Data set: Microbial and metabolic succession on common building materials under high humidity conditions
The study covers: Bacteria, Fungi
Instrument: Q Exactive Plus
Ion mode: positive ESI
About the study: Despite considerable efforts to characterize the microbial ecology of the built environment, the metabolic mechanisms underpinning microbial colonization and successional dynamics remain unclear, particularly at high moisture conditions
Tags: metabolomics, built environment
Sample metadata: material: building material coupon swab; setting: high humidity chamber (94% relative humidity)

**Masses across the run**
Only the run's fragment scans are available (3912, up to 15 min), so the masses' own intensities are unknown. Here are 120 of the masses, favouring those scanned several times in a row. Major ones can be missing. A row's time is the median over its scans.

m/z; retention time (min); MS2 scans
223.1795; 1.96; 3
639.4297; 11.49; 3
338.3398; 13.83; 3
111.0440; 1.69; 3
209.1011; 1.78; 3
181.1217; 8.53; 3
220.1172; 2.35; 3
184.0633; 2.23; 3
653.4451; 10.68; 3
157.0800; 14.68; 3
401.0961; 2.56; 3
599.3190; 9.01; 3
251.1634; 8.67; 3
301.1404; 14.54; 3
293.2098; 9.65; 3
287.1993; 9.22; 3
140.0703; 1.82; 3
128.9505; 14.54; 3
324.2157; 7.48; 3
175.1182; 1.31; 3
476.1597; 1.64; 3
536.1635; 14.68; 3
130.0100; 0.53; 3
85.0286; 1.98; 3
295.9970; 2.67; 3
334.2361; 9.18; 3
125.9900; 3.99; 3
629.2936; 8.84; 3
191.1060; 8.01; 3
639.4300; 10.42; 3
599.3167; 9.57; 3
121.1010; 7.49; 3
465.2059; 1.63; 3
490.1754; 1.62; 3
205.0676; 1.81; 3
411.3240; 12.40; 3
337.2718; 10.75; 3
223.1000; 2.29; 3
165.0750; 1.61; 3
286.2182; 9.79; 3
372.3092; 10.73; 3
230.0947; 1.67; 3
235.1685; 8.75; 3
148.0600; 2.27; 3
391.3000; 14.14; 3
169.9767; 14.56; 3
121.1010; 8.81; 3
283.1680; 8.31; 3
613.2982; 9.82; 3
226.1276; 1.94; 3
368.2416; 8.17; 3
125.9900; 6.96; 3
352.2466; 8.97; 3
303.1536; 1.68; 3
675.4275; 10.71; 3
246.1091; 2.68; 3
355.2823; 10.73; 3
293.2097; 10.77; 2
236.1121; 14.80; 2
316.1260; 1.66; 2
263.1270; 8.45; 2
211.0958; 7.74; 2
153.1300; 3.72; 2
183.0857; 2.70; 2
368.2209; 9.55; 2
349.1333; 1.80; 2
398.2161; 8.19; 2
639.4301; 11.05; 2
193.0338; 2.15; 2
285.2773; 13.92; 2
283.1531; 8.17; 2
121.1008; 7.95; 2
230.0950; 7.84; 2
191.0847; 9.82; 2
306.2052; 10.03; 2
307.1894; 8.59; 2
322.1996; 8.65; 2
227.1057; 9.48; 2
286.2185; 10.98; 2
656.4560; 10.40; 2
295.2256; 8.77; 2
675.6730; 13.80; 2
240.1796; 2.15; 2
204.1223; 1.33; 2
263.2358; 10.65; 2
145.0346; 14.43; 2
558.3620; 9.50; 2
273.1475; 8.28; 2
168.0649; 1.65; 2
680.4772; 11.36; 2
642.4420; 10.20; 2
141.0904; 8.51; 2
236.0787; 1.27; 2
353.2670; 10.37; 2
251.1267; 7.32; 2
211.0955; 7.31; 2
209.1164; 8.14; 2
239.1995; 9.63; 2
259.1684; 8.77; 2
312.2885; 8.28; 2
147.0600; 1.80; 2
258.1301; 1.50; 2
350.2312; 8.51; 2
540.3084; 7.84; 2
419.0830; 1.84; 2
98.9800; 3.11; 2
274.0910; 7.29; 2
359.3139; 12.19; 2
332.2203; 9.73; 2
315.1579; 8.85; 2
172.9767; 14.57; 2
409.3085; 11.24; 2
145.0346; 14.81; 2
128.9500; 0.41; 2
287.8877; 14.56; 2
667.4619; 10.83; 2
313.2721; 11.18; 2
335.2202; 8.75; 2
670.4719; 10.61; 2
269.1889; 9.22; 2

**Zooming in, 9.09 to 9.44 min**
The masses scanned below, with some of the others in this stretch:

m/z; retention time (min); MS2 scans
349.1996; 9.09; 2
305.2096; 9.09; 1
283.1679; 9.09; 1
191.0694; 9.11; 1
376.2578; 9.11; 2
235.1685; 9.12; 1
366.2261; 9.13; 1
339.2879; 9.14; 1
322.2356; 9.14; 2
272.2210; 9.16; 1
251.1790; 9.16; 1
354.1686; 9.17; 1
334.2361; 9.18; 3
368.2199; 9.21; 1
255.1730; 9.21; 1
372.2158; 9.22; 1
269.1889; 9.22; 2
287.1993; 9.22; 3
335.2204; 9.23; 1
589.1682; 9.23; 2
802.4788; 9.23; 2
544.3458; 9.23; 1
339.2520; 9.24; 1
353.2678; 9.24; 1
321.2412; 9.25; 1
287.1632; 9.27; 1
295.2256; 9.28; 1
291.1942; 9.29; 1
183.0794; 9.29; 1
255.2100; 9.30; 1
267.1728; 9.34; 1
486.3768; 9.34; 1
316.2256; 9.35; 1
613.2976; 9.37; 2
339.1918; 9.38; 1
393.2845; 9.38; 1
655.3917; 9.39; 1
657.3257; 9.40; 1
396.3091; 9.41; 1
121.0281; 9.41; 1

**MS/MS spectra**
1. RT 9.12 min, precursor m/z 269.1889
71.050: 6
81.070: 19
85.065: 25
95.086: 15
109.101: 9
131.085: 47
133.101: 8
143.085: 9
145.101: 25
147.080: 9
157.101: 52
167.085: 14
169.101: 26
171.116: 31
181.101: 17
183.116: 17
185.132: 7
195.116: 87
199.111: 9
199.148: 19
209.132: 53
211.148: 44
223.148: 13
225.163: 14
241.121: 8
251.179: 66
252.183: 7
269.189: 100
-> Ion formula C19H25O+; adduct and structure open. Possibly formed in the source.
Peak assignments:
  m/z 269.189 C19H25O+ (precursor)
  m/z 251.179 C19H23+
  m/z 225.163 C17H21+
  m/z 223.148 C17H19+
  m/z 211.148 C16H19+
  m/z 209.132 C16H17+
  m/z 199.148 C15H19+
  m/z 199.111 C14H15O+
  m/z 195.116 C15H15+
  m/z 185.132 C14H17+
  m/z 183.116 C14H15+
  m/z 181.101 C14H13+
  m/z 171.116 C13H15+
  m/z 169.101 C13H13+
  m/z 167.085 C13H11+
  m/z 157.101 C12H13+
  m/z 147.080 C10H11O+
  m/z 145.101 C11H13+
  m/z 143.085 C11H11+
  m/z 133.101 C10H13+
  m/z 131.085 C10H11+
  m/z 109.101 C8H13+
  m/z 95.086 C7H11+
  m/z 85.065 C5H9O+
  m/z 81.070 C6H9+
  m/z 71.050 C4H7O+

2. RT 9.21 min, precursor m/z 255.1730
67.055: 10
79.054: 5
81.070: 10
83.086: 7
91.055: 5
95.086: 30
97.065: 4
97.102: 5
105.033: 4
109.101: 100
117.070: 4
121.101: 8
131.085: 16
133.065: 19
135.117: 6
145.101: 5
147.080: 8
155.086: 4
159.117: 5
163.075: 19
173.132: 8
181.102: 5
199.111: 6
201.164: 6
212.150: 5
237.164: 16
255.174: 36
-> Ion formula C18H23O+; adduct and structure open.
Peak assignments:
  m/z 255.174 C18H23O+ (precursor)
  m/z 237.164 C18H21+
  m/z 201.164 C15H21+
  m/z 199.111 C14H15O+
  m/z 173.132 C13H17+
  m/z 159.117 C12H15+
  m/z 155.086 C12H11+
  m/z 147.080 C10H11O+
  m/z 145.101 C11H13+
  m/z 135.117 C10H15+
  m/z 133.065 C9H9O+
  m/z 131.085 C10H11+
  m/z 121.101 C9H13+
  m/z 117.070 C9H9+
  m/z 109.101 C8H13+
  m/z 105.033 C7H5O+
  m/z 97.102 C7H13+
  m/z 97.065 C6H9O+
  m/z 95.086 C7H11+
  m/z 83.086 C6H11+
  m/z 81.070 C6H9+
  m/z 79.054 C6H7+
  m/z 67.055 C5H7+

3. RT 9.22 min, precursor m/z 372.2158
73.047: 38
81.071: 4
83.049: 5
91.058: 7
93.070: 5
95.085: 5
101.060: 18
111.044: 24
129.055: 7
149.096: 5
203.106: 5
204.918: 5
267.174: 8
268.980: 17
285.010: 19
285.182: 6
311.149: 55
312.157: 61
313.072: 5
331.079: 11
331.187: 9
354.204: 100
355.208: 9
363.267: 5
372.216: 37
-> Tentative composition C22H30NO4+.

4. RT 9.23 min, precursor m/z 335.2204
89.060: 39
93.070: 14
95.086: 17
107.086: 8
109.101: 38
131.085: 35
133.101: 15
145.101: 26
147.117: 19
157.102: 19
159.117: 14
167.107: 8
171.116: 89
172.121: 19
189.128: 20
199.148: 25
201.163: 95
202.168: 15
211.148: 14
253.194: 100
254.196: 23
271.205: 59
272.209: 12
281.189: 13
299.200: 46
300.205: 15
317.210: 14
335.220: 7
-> C20H31O4+; most likely C20H30O4 as [M+H]+. No structure assigned.
Peak assignments:
  m/z 335.220 C20H31O4+ (precursor)
  m/z 317.210 C20H29O3+
  m/z 299.200 C20H27O2+
  m/z 281.189 C20H25O+
  m/z 271.205 C19H27O+
  m/z 253.194 C19H25+
  m/z 201.163 C15H21+
  m/z 199.148 C15H19+
  m/z 189.128 C13H17O+
  m/z 171.116 C13H15+
  m/z 167.107 C10H15O2+
  m/z 159.117 C12H15+
  m/z 157.102 C12H13+
  m/z 147.117 C11H15+
  m/z 145.101 C11H13+
  m/z 133.101 C10H13+
  m/z 131.085 C10H11+
  m/z 109.101 C8H13+
  m/z 107.086 C8H11+
  m/z 95.086 C7H11+
  m/z 93.070 C7H9+

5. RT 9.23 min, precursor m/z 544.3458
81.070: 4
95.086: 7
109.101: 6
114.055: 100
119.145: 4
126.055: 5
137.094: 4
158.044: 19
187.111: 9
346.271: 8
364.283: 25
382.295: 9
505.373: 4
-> C28H50NO9+; most likely C28H49NO9 as [M+H]+. No structure assigned. Class: Fatty Acyls.
Peak assignments:
  m/z 382.295 C22H40NO4+
  m/z 364.283 C22H38NO3+
  m/z 187.111 C13H15O+
  m/z 158.044 C6H8NO4+
  m/z 126.055 C6H8NO2+
  m/z 114.055 C5H8NO2+
  m/z 109.101 C8H13+
  m/z 95.086 C7H11+
  m/z 81.070 C6H9+

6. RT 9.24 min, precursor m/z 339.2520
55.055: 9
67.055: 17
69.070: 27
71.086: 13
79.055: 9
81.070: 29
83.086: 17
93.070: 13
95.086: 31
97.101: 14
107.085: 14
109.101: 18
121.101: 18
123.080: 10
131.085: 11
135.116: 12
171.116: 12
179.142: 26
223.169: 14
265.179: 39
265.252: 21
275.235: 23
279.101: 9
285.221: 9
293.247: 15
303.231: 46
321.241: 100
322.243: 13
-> C20H35O4+; most likely C20H34O4 as [M+H]+. No structure assigned.
Peak assignments:
  m/z 303.231 C20H31O2+
  m/z 293.247 C19H33O2+
  m/z 285.221 C20H29O+
  m/z 265.252 C18H33O+
  m/z 265.179 C16H25O3+
  m/z 223.169 C14H23O2+
  m/z 179.142 C12H19O+
  m/z 171.116 C13H15+
  m/z 135.116 C10H15+
  m/z 131.085 C10H11+
  m/z 123.080 C8H11O+
  m/z 121.101 C9H13+
  m/z 109.101 C8H13+
  m/z 107.085 C8H11+
  m/z 97.101 C7H13+
  m/z 95.086 C7H11+
  m/z 93.070 C7H9+
  m/z 83.086 C6H11+
  m/z 81.070 C6H9+
  m/z 79.055 C6H7+
  m/z 71.086 C5H11+
  m/z 69.070 C5H9+
  m/z 67.055 C5H7+
  m/z 55.055 C4H7+

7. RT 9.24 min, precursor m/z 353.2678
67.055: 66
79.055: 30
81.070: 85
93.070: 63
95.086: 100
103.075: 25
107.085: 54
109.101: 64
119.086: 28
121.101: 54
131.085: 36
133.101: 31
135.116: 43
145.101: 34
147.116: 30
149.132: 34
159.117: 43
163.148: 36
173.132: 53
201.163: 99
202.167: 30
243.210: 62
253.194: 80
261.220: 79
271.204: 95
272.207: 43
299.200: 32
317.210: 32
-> Probably MG 18:3, C21H36O4, as [M+H]+.
Peak assignments:
  m/z 271.204 C19H27O+
  m/z 261.220 C18H29O+
  m/z 253.194 C19H25+
  m/z 243.210 C18H27+
  m/z 173.132 C13H17+
  m/z 163.148 C12H19+
  m/z 159.117 C12H15+
  m/z 149.132 C11H17+
  m/z 147.116 C11H15+
  m/z 145.101 C11H13+
  m/z 135.116 C10H15+
  m/z 133.101 C10H13+
  m/z 131.085 C10H11+
  m/z 121.101 C9H13+
  m/z 119.086 C9H11+
  m/z 109.101 C8H13+
  m/z 107.085 C8H11+
  m/z 103.075 C5H11O2+
  m/z 95.086 C7H11+
  m/z 93.070 C7H9+
  m/z 81.070 C6H9+
  m/z 79.055 C6H7+
  m/z 67.055 C5H7+

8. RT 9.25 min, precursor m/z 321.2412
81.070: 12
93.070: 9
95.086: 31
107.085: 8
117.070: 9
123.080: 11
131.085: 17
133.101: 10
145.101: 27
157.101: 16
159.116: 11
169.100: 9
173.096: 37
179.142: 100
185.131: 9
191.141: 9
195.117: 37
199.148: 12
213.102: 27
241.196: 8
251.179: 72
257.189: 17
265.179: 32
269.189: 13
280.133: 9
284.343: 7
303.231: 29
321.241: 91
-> Comes out with scan 6, and the two masses fit one molecule, C20H34O4, as [M+H]+ there and [M+H-H2O]+ here. The ion is then C20H33O3+.
Peak assignments:
  m/z 321.241 C20H33O3+ (precursor)
  m/z 303.231 C20H31O2+
  m/z 269.189 C19H25O+
  m/z 265.179 C16H25O3+
  m/z 257.189 C18H25O+
  m/z 251.179 C19H23+
  m/z 241.196 C18H25+
  m/z 179.142 C12H19O+
  m/z 173.096 C12H13O+
  m/z 169.100 C13H13+
  m/z 159.116 C12H15+
  m/z 157.101 C12H13+
  m/z 145.101 C11H13+
  m/z 133.101 C10H13+
  m/z 131.085 C10H11+
  m/z 123.080 C8H11O+
  m/z 117.070 C9H9+
  m/z 107.085 C8H11+
  m/z 95.086 C7H11+
  m/z 93.070 C7H9+
  m/z 81.070 C6H9+

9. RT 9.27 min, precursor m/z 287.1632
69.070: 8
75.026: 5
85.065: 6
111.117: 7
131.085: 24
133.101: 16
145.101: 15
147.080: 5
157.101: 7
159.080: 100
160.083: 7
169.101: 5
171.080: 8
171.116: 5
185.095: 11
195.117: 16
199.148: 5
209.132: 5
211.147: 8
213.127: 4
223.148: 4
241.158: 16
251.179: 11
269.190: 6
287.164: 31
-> Ion formula C18H23O3+; adduct and structure open.
Peak assignments:
  m/z 287.164 C18H23O3+ (precursor)
  m/z 241.158 C17H21O+
  m/z 223.148 C17H19+
  m/z 213.127 C15H17O+
  m/z 211.147 C16H19+
  m/z 209.132 C16H17+
  m/z 199.148 C15H19+
  m/z 195.117 C15H15+
  m/z 185.095 C13H13O+
  m/z 171.116 C13H15+
  m/z 171.080 C12H11O+
  m/z 169.101 C13H13+
  m/z 159.080 C11H11O+
  m/z 157.101 C12H13+
  m/z 147.080 C10H11O+
  m/z 145.101 C11H13+
  m/z 133.101 C10H13+
  m/z 131.085 C10H11+
  m/z 111.117 C8H15+
  m/z 85.065 C5H9O+
  m/z 69.070 C5H9+

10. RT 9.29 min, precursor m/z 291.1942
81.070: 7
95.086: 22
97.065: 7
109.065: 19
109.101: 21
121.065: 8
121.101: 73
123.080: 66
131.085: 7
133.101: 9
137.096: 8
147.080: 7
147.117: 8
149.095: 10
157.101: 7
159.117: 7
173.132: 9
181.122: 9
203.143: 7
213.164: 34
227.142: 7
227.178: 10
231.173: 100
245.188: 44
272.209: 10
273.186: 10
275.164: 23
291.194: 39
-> Ion formula C18H27O3+; adduct and structure open.
Peak assignments:
  m/z 291.194 C18H27O3+ (precursor)
  m/z 275.164 C17H23O3+
  m/z 273.186 C18H25O2+
  m/z 231.173 C16H23O+
  m/z 227.142 C16H19O+
  m/z 213.164 C16H21+
  m/z 203.143 C14H19O+
  m/z 181.122 C11H17O2+
  m/z 173.132 C13H17+
  m/z 159.117 C12H15+
  m/z 157.101 C12H13+
  m/z 149.095 C10H13O+
  m/z 147.117 C11H15+
  m/z 147.080 C10H11O+
  m/z 137.096 C9H13O+
  m/z 133.101 C10H13+
  m/z 131.085 C10H11+
  m/z 123.080 C8H11O+
  m/z 121.101 C9H13+
  m/z 121.065 C8H9O+
  m/z 109.101 C8H13+
  m/z 109.065 C7H9O+
  m/z 97.065 C6H9O+
  m/z 95.086 C7H11+
  m/z 81.070 C6H9+

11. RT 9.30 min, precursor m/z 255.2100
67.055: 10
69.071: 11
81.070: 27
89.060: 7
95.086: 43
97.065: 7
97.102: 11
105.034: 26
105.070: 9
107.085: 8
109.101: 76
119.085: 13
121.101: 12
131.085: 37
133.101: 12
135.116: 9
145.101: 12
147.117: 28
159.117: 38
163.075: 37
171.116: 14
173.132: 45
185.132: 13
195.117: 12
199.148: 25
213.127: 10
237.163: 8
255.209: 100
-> Ion formula C19H27+; adduct and structure open.
Peak assignments:
  m/z 255.209 C19H27+ (precursor)
  m/z 199.148 C15H19+
  m/z 185.132 C14H17+
  m/z 173.132 C13H17+
  m/z 171.116 C13H15+
  m/z 159.117 C12H15+
  m/z 147.117 C11H15+
  m/z 145.101 C11H13+
  m/z 135.116 C10H15+
  m/z 133.101 C10H13+
  m/z 131.085 C10H11+
  m/z 121.101 C9H13+
  m/z 119.085 C9H11+
  m/z 109.101 C8H13+
  m/z 107.085 C8H11+
  m/z 105.070 C8H9+
  m/z 97.102 C7H13+
  m/z 95.086 C7H11+
  m/z 81.070 C6H9+
  m/z 69.071 C5H9+
  m/z 67.055 C5H7+

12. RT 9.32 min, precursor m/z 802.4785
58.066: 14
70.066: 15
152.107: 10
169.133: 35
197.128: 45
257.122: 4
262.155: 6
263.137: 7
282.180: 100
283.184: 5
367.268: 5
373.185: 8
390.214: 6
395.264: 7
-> Small ions: 70.066 C4H8N+, 58.066 C3H8N+. No confident formula. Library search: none.

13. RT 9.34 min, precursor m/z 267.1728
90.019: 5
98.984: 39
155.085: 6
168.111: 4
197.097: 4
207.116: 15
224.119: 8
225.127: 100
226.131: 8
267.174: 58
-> Ion formula C19H23O+; adduct and structure open. Possibly formed in the source.
Peak assignments:
  m/z 267.174 C19H23O+ (precursor)
  m/z 225.127 C16H17O+
  m/z 207.116 C16H15+
  m/z 197.097 C14H13O+
  m/z 155.085 C12H11+

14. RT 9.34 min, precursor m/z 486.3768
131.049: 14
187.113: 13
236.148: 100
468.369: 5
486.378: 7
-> Tentative composition C27H52NO6+.
Peak assignments:
  m/z 486.378 C27H52NO6+ (precursor)
  m/z 468.369 C27H50NO5+
  m/z 236.148 C10H22NO5+
  m/z 131.049 C9H7O+

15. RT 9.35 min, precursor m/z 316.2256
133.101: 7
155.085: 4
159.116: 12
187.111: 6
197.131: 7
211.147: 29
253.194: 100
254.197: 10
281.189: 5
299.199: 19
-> C20H30NO2+; most likely C20H26O2 as [M+NH4]+. No structure assigned.
Structure candidates for C20H26O2 [M+NH4]+, most likely first:
  CC(C)c1ccc2c(c1)CC(=O)C1C(C)(C=O)CCCC21C, p=0.17
  CC(C)c1ccc2c(c1)CC1OC(=O)C3(C)CCCC2(C)C13, p=0.05
  CC(C)c1ccc2c(c1)CCC1C3(C)CCCC21C(=O)OC3 (in silico), p=0.03
  none of these, p=0.75
Peak assignments:
  m/z 281.189 C20H25O+
  m/z 253.194 C19H25+
  m/z 211.147 C16H19+
  m/z 187.111 C13H15O+
  m/z 159.116 C12H15+
  m/z 155.085 C12H11+
  m/z 133.101 C10H13+

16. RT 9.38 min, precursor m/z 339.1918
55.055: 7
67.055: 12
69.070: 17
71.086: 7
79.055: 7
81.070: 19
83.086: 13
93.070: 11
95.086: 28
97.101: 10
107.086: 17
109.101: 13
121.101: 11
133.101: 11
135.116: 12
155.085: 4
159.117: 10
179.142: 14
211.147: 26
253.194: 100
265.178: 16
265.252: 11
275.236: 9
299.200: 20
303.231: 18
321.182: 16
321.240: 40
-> Tentative composition C20H28NaO3+.
Structure candidates for C20H28O3 [M+Na]+, most likely first:
  CC(C)c1ccc2c(c1)C(O)CC1C(C)(C(=O)O)CCCC21C, p=0.11
  none of these, p=0.89
Peak assignments:
  m/z 321.182 C20H26NaO2+
  m/z 299.200 C20H27O2+
  m/z 253.194 C19H25+
  m/z 211.147 C16H19+
  m/z 179.142 C12H19O+
  m/z 159.117 C12H15+
  m/z 155.085 C12H11+
  m/z 135.116 C10H15+
  m/z 133.101 C10H13+
  m/z 121.101 C9H13+
  m/z 109.101 C8H13+
  m/z 107.086 C8H11+
  m/z 97.101 C7H13+
  m/z 95.086 C7H11+
  m/z 93.070 C7H9+
  m/z 83.086 C6H11+
  m/z 81.070 C6H9+
  m/z 79.055 C6H7+
  m/z 71.086 C5H11+
  m/z 69.070 C5H9+
  m/z 67.055 C5H7+
  m/z 55.055 C4H7+

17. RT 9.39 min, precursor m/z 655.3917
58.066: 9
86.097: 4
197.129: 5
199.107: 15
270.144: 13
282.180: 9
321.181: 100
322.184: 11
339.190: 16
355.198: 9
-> Tentative composition C40H56NaO6+. A better scan would help confirm this.
Peak assignments:
  m/z 321.181 C20H26NaO2+

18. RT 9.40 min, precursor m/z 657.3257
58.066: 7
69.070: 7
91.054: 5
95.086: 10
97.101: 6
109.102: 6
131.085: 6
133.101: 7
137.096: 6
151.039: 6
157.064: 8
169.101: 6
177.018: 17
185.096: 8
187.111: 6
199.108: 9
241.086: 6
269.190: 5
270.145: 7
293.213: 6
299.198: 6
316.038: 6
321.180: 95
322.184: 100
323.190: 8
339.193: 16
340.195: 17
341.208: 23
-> Tentative composition C37H45N4O7+.
Peak assignments:
  m/z 341.208 C17H29N2O5+
  m/z 339.193 C20H25N3O2+•
  m/z 321.180 C17H25N2O4+
  m/z 270.145 C12H20N3O4+
  m/z 269.190 C19H25O+
  m/z 241.086 C15H13O3+
  m/z 199.108 C9H15N2O3+
  m/z 185.096 C13H13O+
  m/z 177.018 C9H5O4+
  m/z 169.101 C13H13+
  m/z 157.064 C11H9O+
  m/z 151.039 C8H7O3+
  m/z 137.096 C9H13O+
  m/z 133.101 C10H13+
  m/z 131.085 C10H11+
  m/z 109.102 C8H13+
  m/z 97.101 C7H13+
  m/z 95.086 C7H11+
  m/z 91.054 C7H7+
  m/z 69.070 C5H9+
  m/z 58.066 C3H8N+

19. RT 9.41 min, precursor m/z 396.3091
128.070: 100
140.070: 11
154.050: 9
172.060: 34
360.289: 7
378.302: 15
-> Ion formula C23H42NO4+; adduct and structure open.
Peak assignments:
  m/z 360.289 C23H38NO2+
  m/z 172.060 C7H10NO4+
  m/z 154.050 C7H8NO3+
  m/z 140.070 C7H10NO2+
  m/z 128.070 C6H10NO2+

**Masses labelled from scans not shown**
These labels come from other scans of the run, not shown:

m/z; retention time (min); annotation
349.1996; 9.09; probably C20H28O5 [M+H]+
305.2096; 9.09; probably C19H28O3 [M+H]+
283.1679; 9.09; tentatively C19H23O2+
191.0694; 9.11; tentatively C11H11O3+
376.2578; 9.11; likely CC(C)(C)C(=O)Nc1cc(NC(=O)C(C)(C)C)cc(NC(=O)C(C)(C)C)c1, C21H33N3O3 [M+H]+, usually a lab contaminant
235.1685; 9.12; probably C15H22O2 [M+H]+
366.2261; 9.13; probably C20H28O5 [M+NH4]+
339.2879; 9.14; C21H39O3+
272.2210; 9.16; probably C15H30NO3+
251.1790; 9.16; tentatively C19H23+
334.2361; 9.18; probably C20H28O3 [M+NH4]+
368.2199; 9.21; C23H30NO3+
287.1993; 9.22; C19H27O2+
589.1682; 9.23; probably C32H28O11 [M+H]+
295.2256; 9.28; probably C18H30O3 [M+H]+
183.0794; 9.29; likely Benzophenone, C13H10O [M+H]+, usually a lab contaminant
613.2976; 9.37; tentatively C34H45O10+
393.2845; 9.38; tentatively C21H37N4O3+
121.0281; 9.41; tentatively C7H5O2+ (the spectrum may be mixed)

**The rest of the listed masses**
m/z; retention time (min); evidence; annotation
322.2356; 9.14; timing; probably [M+NH4]+ of the molecule that gives 305.2096 (C19H28O3)
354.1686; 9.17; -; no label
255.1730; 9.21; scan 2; C18H23O+
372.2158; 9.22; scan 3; tentatively C22H30NO4+
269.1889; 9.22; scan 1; C19H25O+
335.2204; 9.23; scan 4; probably C20H30O4 [M+H]+
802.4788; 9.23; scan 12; no label
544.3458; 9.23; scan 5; probably C28H49NO9 [M+H]+
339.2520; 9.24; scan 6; probably C20H34O4 [M+H]+
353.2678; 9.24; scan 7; likely MG 18:3, C21H36O4 [M+H]+
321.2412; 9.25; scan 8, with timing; probably [M+H-H2O]+ of the molecule that gives 339.2520 (C20H34O4)
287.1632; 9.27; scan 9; C18H23O3+
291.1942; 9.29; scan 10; C18H27O3+
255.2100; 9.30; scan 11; C19H27+
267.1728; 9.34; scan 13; C19H23O+
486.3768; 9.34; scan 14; tentatively C27H52NO6+
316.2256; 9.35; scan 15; probably C20H26O2 [M+NH4]+
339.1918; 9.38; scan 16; tentatively C20H28NaO3+
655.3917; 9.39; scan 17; tentatively C40H56NaO6+
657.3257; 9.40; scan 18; tentatively C37H45N4O7+
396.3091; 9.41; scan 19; C23H42NO4+

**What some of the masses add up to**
- At 9.09 min, 2 masses probably come from one molecule, C19H28O3: 305.2096 [M+H]+ and 322.2356 [M+NH4]+.
- At 9.24 min, 2 masses probably come from one molecule, C20H34O4: 339.2520 [M+H]+ and 321.2412 [M+H-H2O]+.